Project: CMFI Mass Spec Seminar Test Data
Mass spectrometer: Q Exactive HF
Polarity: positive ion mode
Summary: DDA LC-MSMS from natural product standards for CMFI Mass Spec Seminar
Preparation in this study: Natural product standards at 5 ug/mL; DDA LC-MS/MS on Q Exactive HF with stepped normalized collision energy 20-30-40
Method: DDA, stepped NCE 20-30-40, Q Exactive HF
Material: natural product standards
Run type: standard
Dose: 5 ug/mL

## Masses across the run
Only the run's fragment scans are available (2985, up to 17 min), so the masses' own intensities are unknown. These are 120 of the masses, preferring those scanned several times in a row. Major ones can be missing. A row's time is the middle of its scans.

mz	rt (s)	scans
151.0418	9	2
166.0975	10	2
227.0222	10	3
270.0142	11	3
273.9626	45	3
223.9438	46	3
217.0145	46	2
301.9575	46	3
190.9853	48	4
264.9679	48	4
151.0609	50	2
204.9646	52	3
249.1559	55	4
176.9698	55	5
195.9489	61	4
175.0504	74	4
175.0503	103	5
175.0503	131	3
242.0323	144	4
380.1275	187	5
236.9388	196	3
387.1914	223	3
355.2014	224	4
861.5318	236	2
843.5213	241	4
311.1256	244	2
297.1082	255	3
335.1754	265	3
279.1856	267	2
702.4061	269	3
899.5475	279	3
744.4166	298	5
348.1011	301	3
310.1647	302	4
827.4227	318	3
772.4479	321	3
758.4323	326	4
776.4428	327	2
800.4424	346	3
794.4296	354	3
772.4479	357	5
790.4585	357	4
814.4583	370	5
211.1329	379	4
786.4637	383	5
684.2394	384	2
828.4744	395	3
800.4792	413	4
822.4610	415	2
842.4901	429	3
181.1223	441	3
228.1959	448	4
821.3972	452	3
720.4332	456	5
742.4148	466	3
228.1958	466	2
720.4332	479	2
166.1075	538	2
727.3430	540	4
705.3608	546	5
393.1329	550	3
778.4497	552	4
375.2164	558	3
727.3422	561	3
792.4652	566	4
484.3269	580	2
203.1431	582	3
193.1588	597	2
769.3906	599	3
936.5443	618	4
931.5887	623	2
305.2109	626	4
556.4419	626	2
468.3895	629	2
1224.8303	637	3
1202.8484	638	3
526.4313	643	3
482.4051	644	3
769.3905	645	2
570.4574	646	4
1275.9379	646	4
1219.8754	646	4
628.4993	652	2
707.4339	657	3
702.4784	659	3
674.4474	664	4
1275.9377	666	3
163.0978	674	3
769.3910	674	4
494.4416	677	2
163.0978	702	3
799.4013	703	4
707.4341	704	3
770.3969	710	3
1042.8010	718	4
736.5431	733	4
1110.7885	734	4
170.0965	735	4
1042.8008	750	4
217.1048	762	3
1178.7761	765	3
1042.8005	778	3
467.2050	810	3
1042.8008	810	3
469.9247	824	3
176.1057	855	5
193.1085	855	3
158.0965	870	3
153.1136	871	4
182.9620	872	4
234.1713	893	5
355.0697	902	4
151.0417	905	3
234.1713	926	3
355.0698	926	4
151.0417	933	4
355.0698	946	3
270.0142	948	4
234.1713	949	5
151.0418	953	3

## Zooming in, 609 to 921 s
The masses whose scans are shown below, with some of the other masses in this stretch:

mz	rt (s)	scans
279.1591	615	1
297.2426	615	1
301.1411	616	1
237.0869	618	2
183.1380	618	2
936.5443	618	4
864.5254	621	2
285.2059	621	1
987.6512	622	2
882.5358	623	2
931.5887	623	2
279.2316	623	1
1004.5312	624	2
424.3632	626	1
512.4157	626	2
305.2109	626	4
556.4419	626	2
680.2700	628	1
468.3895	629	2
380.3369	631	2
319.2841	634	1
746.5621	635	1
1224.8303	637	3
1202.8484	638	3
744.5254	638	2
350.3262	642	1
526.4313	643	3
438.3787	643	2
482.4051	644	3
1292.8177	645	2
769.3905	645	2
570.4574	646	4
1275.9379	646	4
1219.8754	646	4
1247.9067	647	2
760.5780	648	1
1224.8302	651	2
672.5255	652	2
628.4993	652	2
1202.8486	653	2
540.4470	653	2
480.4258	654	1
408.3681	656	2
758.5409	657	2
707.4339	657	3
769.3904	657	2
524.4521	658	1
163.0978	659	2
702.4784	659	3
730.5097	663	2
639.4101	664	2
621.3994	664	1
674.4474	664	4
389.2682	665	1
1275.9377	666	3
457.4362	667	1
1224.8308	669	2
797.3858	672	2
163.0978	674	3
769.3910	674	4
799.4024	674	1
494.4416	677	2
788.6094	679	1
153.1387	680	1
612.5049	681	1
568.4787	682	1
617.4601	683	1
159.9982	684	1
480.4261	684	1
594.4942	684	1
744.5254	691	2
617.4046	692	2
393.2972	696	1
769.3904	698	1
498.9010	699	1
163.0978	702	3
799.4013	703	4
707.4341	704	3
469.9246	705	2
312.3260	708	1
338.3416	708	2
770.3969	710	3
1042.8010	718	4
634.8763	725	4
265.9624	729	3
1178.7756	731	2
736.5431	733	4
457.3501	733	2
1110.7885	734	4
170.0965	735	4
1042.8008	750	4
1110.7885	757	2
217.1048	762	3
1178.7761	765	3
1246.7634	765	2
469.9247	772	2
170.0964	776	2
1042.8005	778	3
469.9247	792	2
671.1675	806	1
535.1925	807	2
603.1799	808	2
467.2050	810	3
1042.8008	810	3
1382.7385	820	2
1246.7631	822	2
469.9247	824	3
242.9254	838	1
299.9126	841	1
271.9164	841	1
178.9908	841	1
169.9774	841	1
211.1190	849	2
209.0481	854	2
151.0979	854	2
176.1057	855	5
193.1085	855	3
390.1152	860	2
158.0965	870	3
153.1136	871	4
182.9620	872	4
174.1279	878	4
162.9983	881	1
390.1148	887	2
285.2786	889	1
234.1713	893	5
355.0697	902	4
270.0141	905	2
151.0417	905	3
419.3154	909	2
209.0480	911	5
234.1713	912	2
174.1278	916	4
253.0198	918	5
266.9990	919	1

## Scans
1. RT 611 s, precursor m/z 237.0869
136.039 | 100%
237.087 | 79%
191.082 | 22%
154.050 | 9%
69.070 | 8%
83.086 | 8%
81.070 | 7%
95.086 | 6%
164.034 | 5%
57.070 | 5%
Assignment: Composition C11H13N2O4+; not identified further. Estimated probability 1.00.
Peak formulas, by exact mass: 237.087: C11H13N2O4+ precursor; 191.082: C10H11N2O2+ (CH2O2 lost); 164.034: C8H6NO3+ (C3H7NO lost); 154.050: C7H8NO3+ (C4H5NO lost); 136.039: C7H6NO2+; 95.086: C7H11+; 81.070: C6H9+; 69.070: C5H9+; 57.070: C4H9+

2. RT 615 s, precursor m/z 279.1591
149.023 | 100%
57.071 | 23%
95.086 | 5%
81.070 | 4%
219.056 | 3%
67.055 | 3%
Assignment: Tentatively Dibutyl phthalate, CCCCOC(=O)c1ccccc1C(=O)OCCCC or a related isomer (C16H22O4, [M+H]+). Estimated probability 0.67. Likely class: Benzene and substituted derivatives.
Peak formulas, by exact mass: 149.023: C8H5O3+; 95.086: C7H11+; 57.071: C4H9+

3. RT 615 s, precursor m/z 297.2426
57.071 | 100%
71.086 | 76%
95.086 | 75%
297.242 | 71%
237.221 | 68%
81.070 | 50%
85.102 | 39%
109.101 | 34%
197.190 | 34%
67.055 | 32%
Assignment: Composition C18H33O3+; not identified further. Estimated probability 1.00.
Peak formulas, by exact mass: 297.242: C18H33O3+ precursor; 237.221: C16H29O+ (C2H4O2 lost); 197.190: C13H25O+; 109.101: C8H13+; 95.086: C7H11+; 85.102: C6H13+; 81.070: C6H9+; 71.086: C5H11+; 67.055: C5H7+; 57.071: C4H9+

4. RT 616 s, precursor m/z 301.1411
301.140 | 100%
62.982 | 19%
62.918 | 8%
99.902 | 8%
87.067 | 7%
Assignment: Comes out with scan 2, and together they fit one molecule, C16H22O4, as [M+H]+ there and [M+Na]+ here. That would make the ion C16H22NaO4+.

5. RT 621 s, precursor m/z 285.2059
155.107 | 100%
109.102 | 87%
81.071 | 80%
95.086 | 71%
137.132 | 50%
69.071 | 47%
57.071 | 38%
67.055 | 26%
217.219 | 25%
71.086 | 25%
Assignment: Ion C16H29O4+, likely [M+H]+ of C16H28O4; structure open. Estimated probability 0.89.
Peak formulas, by exact mass: 155.107: C9H15O2+; 137.132: C10H17+; 109.102: C8H13+; 95.086: C7H11+; 81.071: C6H9+; 71.086: C5H11+; 69.071: C5H9+; 67.055: C5H7+; 57.071: C4H9+

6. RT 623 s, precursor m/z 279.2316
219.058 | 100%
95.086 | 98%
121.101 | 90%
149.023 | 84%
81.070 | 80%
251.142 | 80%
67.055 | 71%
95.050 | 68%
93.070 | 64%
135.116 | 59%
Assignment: Composition C18H31O2+; not identified further. Estimated probability 0.99.
Peak formulas, by exact mass: 135.116: C10H15+; 121.101: C9H13+; 95.086: C7H11+; 95.050: C6H7O+; 93.070: C7H9+; 81.070: C6H9+; 67.055: C5H7+

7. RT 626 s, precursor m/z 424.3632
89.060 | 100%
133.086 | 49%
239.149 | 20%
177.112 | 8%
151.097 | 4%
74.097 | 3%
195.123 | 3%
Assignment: Likely Laureth-5, CCCCCCCCCCCCOCCOCCOCCOCCOCCO or a close isomer (C22H46O6, [M+NH4]+). Estimated probability 0.77. Likely class: Organooxygen compounds.
Possible structures for C22H46O6 [M+NH4]+ (probability): Laureth-5, CCCCCCCCCCCCOCCOCCOCCOCCOCCO, p=0.49; CCCCCCCCCCC(C)OCCOCCOCCOCCOCCO, p=0.17; CCCCCCCCCC(CC)OCCOCCOCCOCCOCCO, p=0.09; CCCCCCCC(CCCC)OCCOCCOCCOCCOCCO, p=0.04; none of these, p=0.21
Peak formulas, by exact mass: 239.149: C10H23O6+; 151.097: C6H15O4+

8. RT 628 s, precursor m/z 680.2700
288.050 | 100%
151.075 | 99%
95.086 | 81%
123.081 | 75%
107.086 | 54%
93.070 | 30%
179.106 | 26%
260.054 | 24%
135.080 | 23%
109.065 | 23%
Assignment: Ion C36H42NO12+, likely [M+H]+ of C36H41NO12; structure open. Estimated probability 0.71. Likely class: Naphthofurans.
Peak formulas, by exact mass: 288.050: C14H10NO6+; 179.106: C11H15O2+; 151.075: C9H11O2+; 135.080: C9H11O+; 123.081: C8H11O+; 109.065: C7H9O+; 107.086: C8H11+; 95.086: C7H11+; 93.070: C7H9+

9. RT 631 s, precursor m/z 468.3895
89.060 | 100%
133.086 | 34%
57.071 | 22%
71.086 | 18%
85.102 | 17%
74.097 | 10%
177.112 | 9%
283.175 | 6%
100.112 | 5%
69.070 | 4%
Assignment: Tentatively Hexaethylene glycol monododecyl ether, CCCCCCCCCCCCOCCOCCOCCOCCOCCOCCO or a related isomer (C24H50O7, [M+NH4]+). Estimated probability 0.54. Likely class: Organooxygen compounds.
Peak formulas, by exact mass: 283.175: C12H27O7+; 85.102: C6H13+; 71.086: C5H11+; 69.070: C5H9+; 57.071: C4H9+

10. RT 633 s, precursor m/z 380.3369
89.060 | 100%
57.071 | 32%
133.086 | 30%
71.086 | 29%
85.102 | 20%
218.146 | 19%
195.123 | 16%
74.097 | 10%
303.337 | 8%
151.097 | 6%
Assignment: Likely 3,6,9,12-Tetraoxatetracosan-1-ol, CCCCCCCCCCCCOCCOCCOCCOCCO or a close isomer (C20H42O5, [M+NH4]+). Estimated probability 0.79. Likely class: Organooxygen compounds.
Peak formulas, by exact mass: 195.123: C8H19O5+; 151.097: C6H15O4+; 85.102: C6H13+; 71.086: C5H11+; 57.071: C4H9+

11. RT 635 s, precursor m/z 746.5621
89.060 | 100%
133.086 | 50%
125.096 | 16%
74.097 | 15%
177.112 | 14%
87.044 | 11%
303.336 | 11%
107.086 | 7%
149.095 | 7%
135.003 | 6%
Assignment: Ion C37H80NO13+, likely [M+NH4]+ of C37H76O13; structure open. Estimated probability 0.85. Likely class: Organooxygen compounds.
Possible structures for C37H76O13 [M+NH4]+ (probability): CCCCCCCCCCCCCOCCOCCOCCOCCOCCOCCOCCOCCOCCOCCOCCOCCO, p=0.46; CC(C)CCCCCCCCCCOCCOCCOCCOCCOCCOCCOCCOCCOCCOCCOCCOCCO, p=0.04; none of these, p=0.50
Peak formulas, by exact mass: 177.112: C8H17O4+; 149.095: C10H13O+; 133.086: C6H13O3+; 125.096: C8H13O+; 107.086: C8H11+; 89.060: C4H9O2+; 87.044: C4H7O2+

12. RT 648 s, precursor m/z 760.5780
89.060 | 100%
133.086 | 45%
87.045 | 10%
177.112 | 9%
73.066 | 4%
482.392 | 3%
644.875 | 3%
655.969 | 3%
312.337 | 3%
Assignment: Tentatively CCCCCCCCCCCCCCOCCOCCOCCOCCOCCOCCOCCOCCOCCOCCOCCOCCO or a related isomer (C38H78O13, [M+NH4]+). Estimated probability 0.64. Likely class: Organooxygen compounds.
Peak formulas, by exact mass: 177.112: C8H17O4+; 133.086: C6H13O3+; 89.060: C4H9O2+; 87.045: C4H7O2+

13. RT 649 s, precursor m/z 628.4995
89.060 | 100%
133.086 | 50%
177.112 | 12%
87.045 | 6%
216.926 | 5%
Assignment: Tentatively CCCCCCCCCCCCCCOCCOCCOCCOCCOCCOCCOCCOCCOCCO or a related isomer (C32H66O10, [M+NH4]+). Estimated probability 0.65. Likely class: Organooxygen compounds.
Peak formulas, by exact mass: 177.112: C8H17O4+; 133.086: C6H13O3+; 89.060: C4H9O2+; 87.045: C4H7O2+

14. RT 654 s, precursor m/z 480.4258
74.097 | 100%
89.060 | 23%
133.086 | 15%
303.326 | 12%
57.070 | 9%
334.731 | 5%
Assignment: Best ion formula, uncertain: C26H58NO6+. Estimated probability 0.87. Likely class: Organooxygen compounds.
Peak formulas, by exact mass: 57.070: C4H9+

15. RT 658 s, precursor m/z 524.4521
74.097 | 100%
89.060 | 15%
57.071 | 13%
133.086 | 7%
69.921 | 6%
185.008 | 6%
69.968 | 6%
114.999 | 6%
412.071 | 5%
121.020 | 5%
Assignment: Fragments with one fitting formula: 133.086 C6H13O3+, 89.060 C4H9O2+. No formula scored well. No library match.

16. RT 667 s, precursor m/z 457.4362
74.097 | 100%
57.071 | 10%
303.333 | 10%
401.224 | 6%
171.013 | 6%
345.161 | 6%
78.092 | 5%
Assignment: Fragments with one fitting formula: 74.097 C4H12N+. Formula candidates: C27H57N2O3+, score 0.31. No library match.

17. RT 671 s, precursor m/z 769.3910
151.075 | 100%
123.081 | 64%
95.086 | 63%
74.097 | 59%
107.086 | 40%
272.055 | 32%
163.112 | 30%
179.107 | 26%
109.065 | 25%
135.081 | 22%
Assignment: Ion C41H57N2O12+, likely [M+H]+ of C41H56N2O12; structure open. Estimated probability 0.86.
Possible structures for C41H56N2O12 [M+H]+ (probability): CCN(CC)C(=O)COc1cc2c(O)c3c(O)c(C)c4c(c13)C(=O)C(C)(OC=CC(OC)C(C)C(O)C(C)C(O)C(C)C(O)C(C)C=CC=C(C)C(=O)N2)O4, p=0.29; CCCNCc1c2c(O)c3c(O)c(C)c4c(c3c1O)C(=O)C(C)(OC=CC(OC)C(C)C(OC(C)=O)C(C)C(O)C(C)C(O)C(C)C=CC=C(C)C(=O)N2)O4, p=0.07; none of these, p=0.64
Peak formulas, by exact mass: 272.055: C14H10NO5+; 179.107: C11H15O2+; 163.112: C11H15O+; 151.075: C9H11O2+; 135.081: C9H11O+; 123.081: C8H11O+; 109.065: C7H9O+; 107.086: C8H11+; 95.086: C7H11+; 74.097: C4H12N+

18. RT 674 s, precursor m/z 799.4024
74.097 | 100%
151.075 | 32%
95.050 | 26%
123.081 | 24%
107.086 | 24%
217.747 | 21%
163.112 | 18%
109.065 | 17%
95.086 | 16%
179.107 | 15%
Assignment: Best ion formula, uncertain: C42H59N2O13+. Estimated probability 0.61.
Peak formulas, by exact mass: 179.107: C11H15O2+; 163.112: C11H15O+; 151.075: C9H11O2+; 123.081: C8H11O+; 109.065: C7H9O+; 107.086: C8H11+; 95.086: C7H11+; 95.050: C6H7O+; 74.097: C4H12N+

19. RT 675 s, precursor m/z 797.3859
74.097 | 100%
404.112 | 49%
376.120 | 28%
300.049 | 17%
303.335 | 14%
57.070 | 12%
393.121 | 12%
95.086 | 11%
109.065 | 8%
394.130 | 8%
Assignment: Fragments with one fitting formula: 109.065 C7H9O+, 95.086 C7H11+. No formula scored well. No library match.

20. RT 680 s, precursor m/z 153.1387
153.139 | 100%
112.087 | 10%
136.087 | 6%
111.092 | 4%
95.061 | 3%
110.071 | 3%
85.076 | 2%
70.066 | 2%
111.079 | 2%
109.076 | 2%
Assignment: Composition C9H17N2+; not identified further. This ion alone may not settle the call.

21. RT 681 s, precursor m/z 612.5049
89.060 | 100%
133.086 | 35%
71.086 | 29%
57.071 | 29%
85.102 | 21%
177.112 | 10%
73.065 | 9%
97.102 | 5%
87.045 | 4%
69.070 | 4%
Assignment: Tentatively CCCCCCCCCCCCOCCOCCOCCOCCOCCOCCOCCOCCOCCCC or a related isomer (C32H66O9, [M+NH4]+). Estimated probability 0.65. Likely class: Organooxygen compounds.
Peak formulas, by exact mass: 97.102: C7H13+; 87.045: C4H7O2+; 85.102: C6H13+; 73.065: C4H9O+; 71.086: C5H11+; 69.070: C5H9+; 57.071: C4H9+

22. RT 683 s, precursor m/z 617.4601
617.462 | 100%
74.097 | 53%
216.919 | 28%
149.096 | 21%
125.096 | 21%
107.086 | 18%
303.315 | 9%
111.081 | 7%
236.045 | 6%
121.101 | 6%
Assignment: Appears at about the same time as scan 21, and the two masses fit one molecule, C32H66O9, as [M+NH4]+ there and [M+Na]+ here. The ion is then C32H66NaO9+.

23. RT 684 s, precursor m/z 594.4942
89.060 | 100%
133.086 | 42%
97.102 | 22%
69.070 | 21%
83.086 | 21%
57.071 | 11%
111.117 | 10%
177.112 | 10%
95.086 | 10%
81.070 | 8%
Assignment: Tentatively CCCCCCCCC=CCCCCCCCCOCCOCCOCCOCCOCCOCCOCCO or a related isomer (C32H64O8, [M+NH4]+). Estimated probability 0.61. Likely class: Organooxygen compounds.
Peak formulas, by exact mass: 111.117: C8H15+; 97.102: C7H13+; 95.086: C7H11+; 83.086: C6H11+; 81.070: C6H9+; 69.070: C5H9+; 57.071: C4H9+

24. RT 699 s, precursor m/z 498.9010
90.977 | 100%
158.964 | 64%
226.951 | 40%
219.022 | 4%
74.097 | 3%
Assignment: Reads as salt cluster ion. Estimated probability 0.96.

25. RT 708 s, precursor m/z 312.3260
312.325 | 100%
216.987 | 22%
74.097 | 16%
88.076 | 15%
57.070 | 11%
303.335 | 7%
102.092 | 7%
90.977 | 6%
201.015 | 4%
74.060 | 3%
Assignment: Best ion formula, uncertain: C20H42NO+. Estimated probability 0.86.
Possible structures for C20H41NO [M+H]+ (probability): N,N-diethylhexadecanamide, CCCCCCCCCCCCCCCC(=O)N(CC)CC, p=0.24; 4-hexadecylmorpholine, CCCCCCCCCCCCCCCCN1CCOCC1, p=0.11; Icosanamide, CCCCCCCCCCCCCCCCCCCC(N)=O, p=0.10; none of these, p=0.55
Peak formulas, by exact mass: 312.325: C20H42NO+ precursor; 102.092: C5H12NO+; 88.076: C4H10NO+; 74.097: C4H12N+; 74.060: C3H8NO+; 57.070: C4H9+

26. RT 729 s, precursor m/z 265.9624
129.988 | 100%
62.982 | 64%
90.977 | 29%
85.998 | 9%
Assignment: Reads as inorganic or metal-containing ion. Estimated probability 0.80.

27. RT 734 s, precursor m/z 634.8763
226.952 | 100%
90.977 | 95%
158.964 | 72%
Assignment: Reads as salt cluster ion. Estimated probability 0.80.

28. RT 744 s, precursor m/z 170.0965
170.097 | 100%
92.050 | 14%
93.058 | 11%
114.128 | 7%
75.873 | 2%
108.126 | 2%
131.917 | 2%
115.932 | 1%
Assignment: Best ion formula, uncertain: C12H12N+. The call may need more than this one scan. Estimated probability 0.76.
Peak formulas, by exact mass: 170.097: C12H12N+ precursor; 93.058: C6H7N+•; 92.050: C6H6N+ (C6H6 lost)

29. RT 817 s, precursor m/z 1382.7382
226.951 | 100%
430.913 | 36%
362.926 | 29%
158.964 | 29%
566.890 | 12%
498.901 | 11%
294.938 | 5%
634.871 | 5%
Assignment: Reads as salt cluster ion. Estimated probability 0.69.

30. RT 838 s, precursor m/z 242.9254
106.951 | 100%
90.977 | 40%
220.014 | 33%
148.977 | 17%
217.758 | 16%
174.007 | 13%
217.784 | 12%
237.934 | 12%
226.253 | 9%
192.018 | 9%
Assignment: Likely salt cluster ion: C3HO4F3Na2K+. Estimated probability 0.96.

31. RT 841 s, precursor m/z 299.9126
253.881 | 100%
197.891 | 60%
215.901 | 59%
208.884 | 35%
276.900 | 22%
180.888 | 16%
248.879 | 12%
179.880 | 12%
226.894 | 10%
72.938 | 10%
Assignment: Reads as inorganic or metal-containing ion. Estimated probability 0.80.

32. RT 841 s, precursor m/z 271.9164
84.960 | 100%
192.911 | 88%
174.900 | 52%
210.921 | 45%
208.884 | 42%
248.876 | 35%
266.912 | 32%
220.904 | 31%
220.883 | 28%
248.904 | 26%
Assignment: Reads as inorganic or metal-containing ion. Estimated probability 0.80.

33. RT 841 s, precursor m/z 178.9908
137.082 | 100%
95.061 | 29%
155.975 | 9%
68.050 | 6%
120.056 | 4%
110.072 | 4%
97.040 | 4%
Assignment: No formula scored well. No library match.

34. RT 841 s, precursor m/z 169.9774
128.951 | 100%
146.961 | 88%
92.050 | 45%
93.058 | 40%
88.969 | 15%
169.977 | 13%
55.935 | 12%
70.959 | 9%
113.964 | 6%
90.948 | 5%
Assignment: Reads as inorganic or metal-containing ion. Estimated probability 0.80.

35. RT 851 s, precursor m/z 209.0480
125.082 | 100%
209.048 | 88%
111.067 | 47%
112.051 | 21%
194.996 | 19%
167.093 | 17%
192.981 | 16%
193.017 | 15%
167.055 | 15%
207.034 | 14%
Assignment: Fragments with one fitting formula: 111.067 C4H7N4+. No formula scored well. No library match.

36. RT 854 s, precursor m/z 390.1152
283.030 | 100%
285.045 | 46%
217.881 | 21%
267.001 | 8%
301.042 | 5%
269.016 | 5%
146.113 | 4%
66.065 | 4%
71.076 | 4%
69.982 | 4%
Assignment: Formula candidates: C17H21NNaO8+, score 0.15. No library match.

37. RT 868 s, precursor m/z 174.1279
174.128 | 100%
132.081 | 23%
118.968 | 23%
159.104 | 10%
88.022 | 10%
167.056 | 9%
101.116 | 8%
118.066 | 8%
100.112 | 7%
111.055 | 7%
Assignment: [M+H]+ of C12H15N, probably 2,2,4-Trimethyl-1,2-dihydroquinoline, CC1=CC(C)(C)Nc2ccccc21.

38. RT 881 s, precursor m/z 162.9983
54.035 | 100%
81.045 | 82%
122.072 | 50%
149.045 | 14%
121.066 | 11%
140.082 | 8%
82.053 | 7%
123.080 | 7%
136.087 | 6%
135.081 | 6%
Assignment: No formula scored well. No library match.

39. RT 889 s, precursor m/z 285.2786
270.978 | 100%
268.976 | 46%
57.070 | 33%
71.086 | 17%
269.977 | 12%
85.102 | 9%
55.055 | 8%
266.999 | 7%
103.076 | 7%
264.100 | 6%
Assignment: Ion C18H37O2+, likely [M+H]+ of C18H36O2; structure open. Some main peaks are unassigned, so the spectrum may be mixed.

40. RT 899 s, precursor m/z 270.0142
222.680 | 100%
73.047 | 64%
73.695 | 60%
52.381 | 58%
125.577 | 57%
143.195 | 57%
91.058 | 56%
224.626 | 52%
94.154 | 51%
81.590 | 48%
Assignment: Reads as siloxane background ion. Estimated probability 0.95.

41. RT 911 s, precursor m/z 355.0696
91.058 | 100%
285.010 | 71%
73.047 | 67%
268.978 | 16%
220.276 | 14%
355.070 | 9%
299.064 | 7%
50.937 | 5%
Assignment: Reads as siloxane background ion. Estimated probability 0.95.

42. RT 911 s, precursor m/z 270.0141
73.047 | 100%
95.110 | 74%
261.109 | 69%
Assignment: Reads as siloxane background ion. A better scan would help confirm this. Estimated probability 0.93.

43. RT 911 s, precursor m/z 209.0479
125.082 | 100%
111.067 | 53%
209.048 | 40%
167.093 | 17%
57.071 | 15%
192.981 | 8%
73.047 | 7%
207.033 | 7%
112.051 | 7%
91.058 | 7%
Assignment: Fragments with one fitting formula: 111.067 C4H7N4+. No formula scored well. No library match.

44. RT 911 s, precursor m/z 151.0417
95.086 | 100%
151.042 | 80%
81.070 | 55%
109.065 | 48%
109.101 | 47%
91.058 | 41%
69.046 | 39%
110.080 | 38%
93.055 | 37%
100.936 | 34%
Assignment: Fragments with one fitting formula: 93.055 C3H9O3+. No formula scored well. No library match.

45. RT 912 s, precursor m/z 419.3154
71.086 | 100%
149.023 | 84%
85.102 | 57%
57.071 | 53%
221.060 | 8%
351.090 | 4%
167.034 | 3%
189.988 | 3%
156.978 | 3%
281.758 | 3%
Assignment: Ion C26H43O4+, likely [M+H]+ of C26H42O4; structure open. Estimated probability 0.97. Likely class: Benzene and substituted derivatives.
Peak formulas, by exact mass: 149.023: C8H5O3+; 85.102: C6H13+; 71.086: C5H11+; 57.071: C4H9+

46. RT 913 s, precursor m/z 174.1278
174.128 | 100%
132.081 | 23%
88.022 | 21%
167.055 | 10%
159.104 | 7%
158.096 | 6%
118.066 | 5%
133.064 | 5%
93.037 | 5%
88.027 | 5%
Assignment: Composition C12H16N+; not identified further. A better scan would help confirm this.

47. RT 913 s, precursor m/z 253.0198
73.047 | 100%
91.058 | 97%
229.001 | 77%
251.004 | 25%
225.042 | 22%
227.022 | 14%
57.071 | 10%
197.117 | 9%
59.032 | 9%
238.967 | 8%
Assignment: Likely iron adduct ion: FeC7H17O4S+. Estimated probability 0.92.

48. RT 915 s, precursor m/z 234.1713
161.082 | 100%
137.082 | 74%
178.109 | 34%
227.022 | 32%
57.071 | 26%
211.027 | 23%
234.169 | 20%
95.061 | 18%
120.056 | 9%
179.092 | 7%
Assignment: Ion C12H20N5+, likely [M+H]+ of C12H19N5; structure open. Estimated probability 0.75.
Peak formulas, by exact mass: 178.109: C8H12N5+ (C4H8 lost); 161.082: C8H9N4+ (C4H11N lost); 137.082: C6H9N4+ (C6H11N lost); 120.056: C6H6N3+; 95.061: C5H7N2+; 57.071: C4H9+

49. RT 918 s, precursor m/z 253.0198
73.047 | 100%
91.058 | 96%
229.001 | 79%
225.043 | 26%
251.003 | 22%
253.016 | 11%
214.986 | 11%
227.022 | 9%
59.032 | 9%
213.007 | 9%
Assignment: Likely iron adduct ion: FeC7H17O4S+. Estimated probability 0.92.

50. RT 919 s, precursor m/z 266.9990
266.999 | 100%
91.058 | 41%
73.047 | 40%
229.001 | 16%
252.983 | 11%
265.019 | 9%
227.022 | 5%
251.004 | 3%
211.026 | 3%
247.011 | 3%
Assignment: Reads as metal adduct ion. Estimated probability 0.59.

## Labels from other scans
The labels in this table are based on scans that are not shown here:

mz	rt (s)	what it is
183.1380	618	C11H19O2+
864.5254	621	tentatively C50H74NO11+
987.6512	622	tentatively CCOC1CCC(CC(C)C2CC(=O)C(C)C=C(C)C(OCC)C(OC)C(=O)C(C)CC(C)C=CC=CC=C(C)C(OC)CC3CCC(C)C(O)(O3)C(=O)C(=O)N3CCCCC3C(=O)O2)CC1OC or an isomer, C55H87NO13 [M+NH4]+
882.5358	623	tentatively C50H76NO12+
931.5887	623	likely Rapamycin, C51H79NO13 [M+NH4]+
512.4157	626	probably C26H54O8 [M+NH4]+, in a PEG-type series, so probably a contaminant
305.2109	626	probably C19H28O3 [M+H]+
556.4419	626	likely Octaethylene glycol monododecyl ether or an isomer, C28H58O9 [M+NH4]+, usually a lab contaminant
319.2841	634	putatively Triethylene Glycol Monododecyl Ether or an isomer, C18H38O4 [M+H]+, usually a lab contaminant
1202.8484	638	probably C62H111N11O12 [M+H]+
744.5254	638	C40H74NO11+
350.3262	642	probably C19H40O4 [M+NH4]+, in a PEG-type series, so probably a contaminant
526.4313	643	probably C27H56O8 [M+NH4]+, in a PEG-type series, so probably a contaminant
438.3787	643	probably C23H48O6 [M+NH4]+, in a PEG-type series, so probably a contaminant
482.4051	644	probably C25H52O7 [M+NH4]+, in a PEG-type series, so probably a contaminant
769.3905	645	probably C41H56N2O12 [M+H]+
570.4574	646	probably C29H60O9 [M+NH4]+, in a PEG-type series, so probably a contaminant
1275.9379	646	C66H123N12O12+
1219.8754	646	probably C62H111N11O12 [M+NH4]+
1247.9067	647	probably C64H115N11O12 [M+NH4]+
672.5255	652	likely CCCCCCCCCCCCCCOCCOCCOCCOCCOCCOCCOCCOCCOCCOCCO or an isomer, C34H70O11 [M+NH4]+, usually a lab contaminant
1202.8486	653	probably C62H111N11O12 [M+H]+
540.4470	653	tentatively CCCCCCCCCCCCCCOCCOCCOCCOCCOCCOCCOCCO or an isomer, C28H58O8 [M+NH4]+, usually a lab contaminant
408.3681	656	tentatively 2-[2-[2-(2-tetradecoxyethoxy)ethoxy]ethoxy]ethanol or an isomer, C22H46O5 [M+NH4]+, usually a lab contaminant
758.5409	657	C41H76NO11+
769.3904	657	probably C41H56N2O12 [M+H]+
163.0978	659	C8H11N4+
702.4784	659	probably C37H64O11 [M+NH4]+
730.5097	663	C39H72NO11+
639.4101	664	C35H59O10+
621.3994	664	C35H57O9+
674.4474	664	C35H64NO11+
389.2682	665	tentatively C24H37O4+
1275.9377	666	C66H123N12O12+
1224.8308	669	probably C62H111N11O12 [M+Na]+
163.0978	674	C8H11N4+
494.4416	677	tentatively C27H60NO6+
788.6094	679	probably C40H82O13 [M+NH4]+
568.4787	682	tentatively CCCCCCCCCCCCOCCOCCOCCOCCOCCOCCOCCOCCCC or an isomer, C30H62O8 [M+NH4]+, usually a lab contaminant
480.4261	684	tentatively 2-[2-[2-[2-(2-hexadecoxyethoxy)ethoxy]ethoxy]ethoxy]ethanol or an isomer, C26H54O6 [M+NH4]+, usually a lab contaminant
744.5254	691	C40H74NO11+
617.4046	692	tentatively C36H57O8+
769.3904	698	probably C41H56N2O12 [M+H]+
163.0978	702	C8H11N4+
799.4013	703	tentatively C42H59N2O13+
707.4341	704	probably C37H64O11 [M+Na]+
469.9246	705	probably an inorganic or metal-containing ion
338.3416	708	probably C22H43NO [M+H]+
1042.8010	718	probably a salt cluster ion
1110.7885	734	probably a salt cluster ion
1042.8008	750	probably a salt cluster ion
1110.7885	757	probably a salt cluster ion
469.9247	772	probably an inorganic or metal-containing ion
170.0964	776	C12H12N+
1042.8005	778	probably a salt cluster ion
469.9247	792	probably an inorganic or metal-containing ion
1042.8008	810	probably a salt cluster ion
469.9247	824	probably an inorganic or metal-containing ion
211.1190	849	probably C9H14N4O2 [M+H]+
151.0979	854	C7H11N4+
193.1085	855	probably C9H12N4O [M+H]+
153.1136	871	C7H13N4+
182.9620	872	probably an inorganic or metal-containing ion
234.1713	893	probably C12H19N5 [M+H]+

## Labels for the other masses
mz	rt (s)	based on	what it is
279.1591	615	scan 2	tentatively Dibutyl phthalate or an isomer, C16H22O4 [M+H]+, usually a lab contaminant
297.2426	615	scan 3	C18H33O3+
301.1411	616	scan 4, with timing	probably [M+Na]+ of the molecule that gives 279.1591 (tentatively Dibutyl phthalate or an isomer), usually a lab contaminant
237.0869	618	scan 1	C11H13N2O4+
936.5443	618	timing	probably [M+Na]+ of the molecule that gives 931.5887 (likely Rapamycin)
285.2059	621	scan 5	probably C16H28O4 [M+H]+
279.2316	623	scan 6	C18H31O2+
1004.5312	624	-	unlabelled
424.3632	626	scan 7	likely Laureth-5 or an isomer, C22H46O6 [M+NH4]+, usually a lab contaminant
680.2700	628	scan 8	probably C36H41NO12 [M+H]+
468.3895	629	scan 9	tentatively Hexaethylene glycol monododecyl ether or an isomer, C24H50O7 [M+NH4]+, usually a lab contaminant
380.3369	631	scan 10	likely 3,6,9,12-Tetraoxatetracosan-1-ol or an isomer, C20H42O5 [M+NH4]+, usually a lab contaminant
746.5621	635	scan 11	probably C37H76O13 [M+NH4]+
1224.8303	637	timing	probably [M+Na]+ of the molecule that gives 1202.8484 (C62H111N11O12)
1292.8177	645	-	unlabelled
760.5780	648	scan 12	tentatively CCCCCCCCCCCCCCOCCOCCOCCOCCOCCOCCOCCOCCOCCOCCOCCOCCO or an isomer, C38H78O13 [M+NH4]+, usually a lab contaminant
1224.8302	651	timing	probably [M+Na]+ of the molecule that gives 1202.8486 (C62H111N11O12)
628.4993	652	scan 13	tentatively CCCCCCCCCCCCCCOCCOCCOCCOCCOCCOCCOCCOCCOCCO or an isomer, C32H66O10 [M+NH4]+, usually a lab contaminant
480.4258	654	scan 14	tentatively C26H58NO6+, in a PEG-type series, so probably a contaminant
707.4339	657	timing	probably [M+Na]+ of the molecule that gives 702.4784 (C37H64O11)
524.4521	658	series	probably a PEG-type polymer or detergent, one of a series with steps of C2H4O
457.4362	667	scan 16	unlabelled
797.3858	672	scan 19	unlabelled
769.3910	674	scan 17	probably C41H56N2O12 [M+H]+
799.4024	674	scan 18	tentatively C42H59N2O13+
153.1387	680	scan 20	probably C9H17N2+
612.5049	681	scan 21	tentatively CCCCCCCCCCCCOCCOCCOCCOCCOCCOCCOCCOCCOCCCC or an isomer, C32H66O9 [M+NH4]+, usually a lab contaminant
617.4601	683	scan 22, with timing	probably [M+Na]+ of the molecule that gives 612.5049 (tentatively CCCCCCCCCCCCOCCOCCOCCOCCOCCOCCOCCOCCOCCCC or an isomer), usually a lab contaminant
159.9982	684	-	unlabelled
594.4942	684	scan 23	tentatively CCCCCCCCC=CCCCCCCCCOCCOCCOCCOCCOCCOCCOCCO or an isomer, C32H64O8 [M+NH4]+, usually a lab contaminant
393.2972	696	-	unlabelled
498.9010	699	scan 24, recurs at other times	probably a salt cluster ion (perhaps background, or a peak's tail)
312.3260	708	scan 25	tentatively C20H42NO+
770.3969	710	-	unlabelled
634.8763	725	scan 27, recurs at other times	probably a salt cluster ion (perhaps background, or a peak's tail)
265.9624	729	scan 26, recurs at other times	probably an inorganic or metal-containing ion (perhaps background, or a peak's tail)
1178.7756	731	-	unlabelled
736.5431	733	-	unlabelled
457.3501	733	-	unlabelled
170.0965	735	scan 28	tentatively C12H12N+
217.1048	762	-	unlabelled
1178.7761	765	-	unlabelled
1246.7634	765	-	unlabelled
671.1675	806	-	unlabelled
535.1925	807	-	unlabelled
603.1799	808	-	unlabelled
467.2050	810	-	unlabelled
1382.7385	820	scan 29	probably a salt cluster ion
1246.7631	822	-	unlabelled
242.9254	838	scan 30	probably a salt cluster ion
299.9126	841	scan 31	probably an inorganic or metal-containing ion
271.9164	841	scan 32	probably an inorganic or metal-containing ion
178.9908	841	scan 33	unlabelled
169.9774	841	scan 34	probably an inorganic or metal-containing ion
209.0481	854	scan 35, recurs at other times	unlabelled (perhaps background, or a peak's tail)
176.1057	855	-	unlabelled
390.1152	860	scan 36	unlabelled
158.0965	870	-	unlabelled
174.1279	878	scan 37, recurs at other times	likely 2,2,4-Trimethyl-1,2-dihydroquinoline, C12H15N [M+H]+, usually a lab contaminant (perhaps background, or a peak's tail)
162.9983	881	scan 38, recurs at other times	unlabelled (perhaps background, or a peak's tail)
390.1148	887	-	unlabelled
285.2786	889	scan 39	probably C18H36O2 [M+H]+ (the spectrum may be mixed)
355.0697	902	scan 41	probably a siloxane background ion
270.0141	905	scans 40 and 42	probably a siloxane background ion
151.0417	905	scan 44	unlabelled
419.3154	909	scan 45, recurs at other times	probably C26H42O4 [M+H]+ (perhaps background, or a peak's tail)
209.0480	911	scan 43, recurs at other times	unlabelled (perhaps background, or a peak's tail)
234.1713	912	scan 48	probably C12H19N5 [M+H]+
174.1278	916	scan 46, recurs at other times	probably C12H16N+ (perhaps background, or a peak's tail)
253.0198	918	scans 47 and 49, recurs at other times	probably an iron adduct ion (perhaps background, or a peak's tail)
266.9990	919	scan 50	probably a metal adduct ion

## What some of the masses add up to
- At 615 s, 2 masses probably come from one molecule, tentatively Dibutyl phthalate or an isomer (C16H22O4), usually a lab contaminant: 279.1591 [M+H]+ and 301.1411 [M+Na]+.
- At 623 s, 2 masses probably come from one molecule, likely Rapamycin (C51H79NO13): 931.5887 [M+NH4]+ and 936.5443 [M+Na]+.
- At 638 s, 2 masses probably come from one molecule, C62H111N11O12: 1202.8484 [M+H]+ and 1224.8303 [M+Na]+.
- At 653 s, 2 masses probably come from one molecule, C62H111N11O12: 1202.8486 [M+H]+ and 1224.8302 [M+Na]+.
- At 659 s, 2 masses probably come from one molecule, C37H64O11: 702.4784 [M+NH4]+ and 707.4339 [M+Na]+.
- At 681 s, 2 masses probably come from one molecule, tentatively CCCCCCCCCCCCOCCOCCOCCOCCOCCOCCOCCOCCOCCCC or an isomer (C32H66O9), usually a lab contaminant: 612.5049 [M+NH4]+ and 617.4601 [M+Na]+.